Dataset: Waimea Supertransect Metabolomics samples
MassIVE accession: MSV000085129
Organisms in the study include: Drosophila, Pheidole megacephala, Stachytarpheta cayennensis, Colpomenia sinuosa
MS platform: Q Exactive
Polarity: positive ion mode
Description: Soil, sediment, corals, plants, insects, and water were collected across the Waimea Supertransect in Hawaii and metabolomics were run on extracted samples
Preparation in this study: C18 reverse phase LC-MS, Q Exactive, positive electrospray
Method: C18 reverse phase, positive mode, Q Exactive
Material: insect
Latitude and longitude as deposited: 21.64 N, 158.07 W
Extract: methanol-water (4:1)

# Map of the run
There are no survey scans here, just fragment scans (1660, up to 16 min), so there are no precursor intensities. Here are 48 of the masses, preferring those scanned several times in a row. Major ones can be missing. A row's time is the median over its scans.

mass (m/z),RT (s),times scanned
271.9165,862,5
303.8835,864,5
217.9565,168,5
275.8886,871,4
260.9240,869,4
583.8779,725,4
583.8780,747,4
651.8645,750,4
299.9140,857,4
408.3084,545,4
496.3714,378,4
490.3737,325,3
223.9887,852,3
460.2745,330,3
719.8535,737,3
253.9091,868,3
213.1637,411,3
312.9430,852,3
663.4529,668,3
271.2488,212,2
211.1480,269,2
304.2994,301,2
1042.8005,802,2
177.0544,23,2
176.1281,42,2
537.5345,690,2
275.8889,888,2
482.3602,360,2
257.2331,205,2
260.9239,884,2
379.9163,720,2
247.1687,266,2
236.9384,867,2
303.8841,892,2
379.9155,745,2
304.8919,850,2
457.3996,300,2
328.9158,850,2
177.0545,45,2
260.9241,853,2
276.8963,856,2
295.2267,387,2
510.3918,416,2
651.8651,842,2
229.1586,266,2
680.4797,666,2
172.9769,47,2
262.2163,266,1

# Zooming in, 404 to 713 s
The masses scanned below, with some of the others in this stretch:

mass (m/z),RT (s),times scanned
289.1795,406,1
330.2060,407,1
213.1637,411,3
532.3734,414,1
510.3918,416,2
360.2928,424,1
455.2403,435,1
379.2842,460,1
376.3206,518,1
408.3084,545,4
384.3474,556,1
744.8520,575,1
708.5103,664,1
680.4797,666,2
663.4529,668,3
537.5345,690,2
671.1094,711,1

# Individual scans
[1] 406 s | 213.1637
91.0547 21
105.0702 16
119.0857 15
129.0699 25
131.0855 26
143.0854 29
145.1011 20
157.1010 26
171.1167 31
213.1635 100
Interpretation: The ion is C16H21+.
Assigned peaks:
213.1635 = C16H21+ precursor
171.1167 = C13H15+
157.1010 = C12H13+
145.1011 = C11H13+
143.0854 = C11H11+
131.0855 = C10H11+
129.0699 = C10H9+
119.0857 = C9H11+
105.0702 = C8H9+
91.0547 = C7H7+

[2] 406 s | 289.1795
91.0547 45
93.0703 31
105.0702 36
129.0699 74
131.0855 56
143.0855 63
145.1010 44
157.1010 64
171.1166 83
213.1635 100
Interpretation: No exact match. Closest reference: cholic acid, CC(CCC(=O)O)C1CCC2C3C(O)CC4CC(O)CCC4(C)C3CC(O)C12C ([M+H-2H2O]+ 373.2737), shifted by -84.0939 (-C6H12). That gives C18H25O3+. Treat the relationship as a lead only.
Assigned peaks:
213.1635 = C16H21+
171.1166 = C13H15+
157.1010 = C12H13+
145.1010 = C11H13+
143.0855 = C11H11+
131.0855 = C10H11+
129.0699 = C10H9+
105.0702 = C8H9+
93.0703 = C7H9+
91.0547 = C7H7+

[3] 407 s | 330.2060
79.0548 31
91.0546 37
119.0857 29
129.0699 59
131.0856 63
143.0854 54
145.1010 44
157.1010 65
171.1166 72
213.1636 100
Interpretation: The ion is C20H28NO3+.
Assigned peaks:
213.1636 = C16H21+
171.1166 = C13H15+
157.1010 = C12H13+
145.1010 = C11H13+
143.0854 = C11H11+
131.0856 = C10H11+
129.0699 = C10H9+
119.0857 = C9H11+
91.0546 = C7H7+
79.0548 = C6H7+

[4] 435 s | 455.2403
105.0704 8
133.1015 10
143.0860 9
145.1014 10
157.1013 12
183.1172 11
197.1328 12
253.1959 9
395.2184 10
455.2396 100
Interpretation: Ion formula probably C25H36NaO6+.
Assigned peaks:
455.2396 = C25H36NaO6+ precursor
253.1959 = C19H25+
197.1328 = C15H17+
183.1172 = C14H15+
157.1013 = C12H13+
145.1014 = C11H13+
143.0860 = C11H11+
133.1015 = C10H13+
105.0704 = C8H9+

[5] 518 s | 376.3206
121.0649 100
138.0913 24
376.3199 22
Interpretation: Likely N-[2-(4-hydroxyphenyl)ethyl]hexadecanamide, CCCCCCCCCCCCCCCC(=O)NCCc1ccc(O)cc1 or a close isomer (C24H41NO2, [M+H]+). Class: Phenols.
Assigned peaks:
376.3199 = C24H42NO2+ precursor
138.0913 = C8H12NO+
121.0649 = C8H9O+
Structure candidates for C24H41NO2 [M+H]+, most likely first:
N-[2-(4-hydroxyphenyl)ethyl]hexadecanamide, CCCCCCCCCCCCCCCC(=O)NCCc1ccc(O)cc1, p=49%
not listed, p=51%

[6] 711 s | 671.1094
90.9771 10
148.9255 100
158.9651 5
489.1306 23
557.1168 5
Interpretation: Likely inorganic or metal-containing ion.

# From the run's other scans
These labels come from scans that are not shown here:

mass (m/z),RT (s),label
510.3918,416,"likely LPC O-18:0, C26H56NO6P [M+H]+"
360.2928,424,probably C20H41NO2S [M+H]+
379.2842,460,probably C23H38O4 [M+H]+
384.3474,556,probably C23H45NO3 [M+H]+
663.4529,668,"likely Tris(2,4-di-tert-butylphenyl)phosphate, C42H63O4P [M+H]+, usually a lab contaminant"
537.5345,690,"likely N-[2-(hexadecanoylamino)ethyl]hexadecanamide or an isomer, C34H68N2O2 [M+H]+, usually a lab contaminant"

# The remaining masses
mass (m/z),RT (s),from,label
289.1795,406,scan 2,C18H25O3+
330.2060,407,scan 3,C20H28NO3+
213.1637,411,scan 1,C16H21+
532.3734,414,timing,probably [M+Na]+ of the molecule that gives 510.3918 (likely LPC O-18:0)
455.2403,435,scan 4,tentatively C25H36NaO6+
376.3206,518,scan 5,"likely N-[2-(4-hydroxyphenyl)ethyl]hexadecanamide or an isomer, C24H41NO2 [M+H]+"
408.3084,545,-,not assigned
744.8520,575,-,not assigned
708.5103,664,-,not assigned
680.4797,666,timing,"probably [M+NH4]+ of the molecule that gives 663.4529 (likely Tris(2,4-di-tert-butylphenyl)phosphate), usually a lab contaminant"
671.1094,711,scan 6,probably an inorganic or metal-containing ion

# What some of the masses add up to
- At 416 s, 2 masses probably come from one molecule, likely LPC O-18:0 (C26H56NO6P): 510.3918 [M+H]+ and 532.3734 [M+Na]+.
- At 668 s, 2 masses probably come from one molecule, likely Tris(2,4-di-tert-butylphenyl)phosphate (C42H63O4P), usually a lab contaminant: 663.4529 [M+H]+ and 680.4797 [M+NH4]+.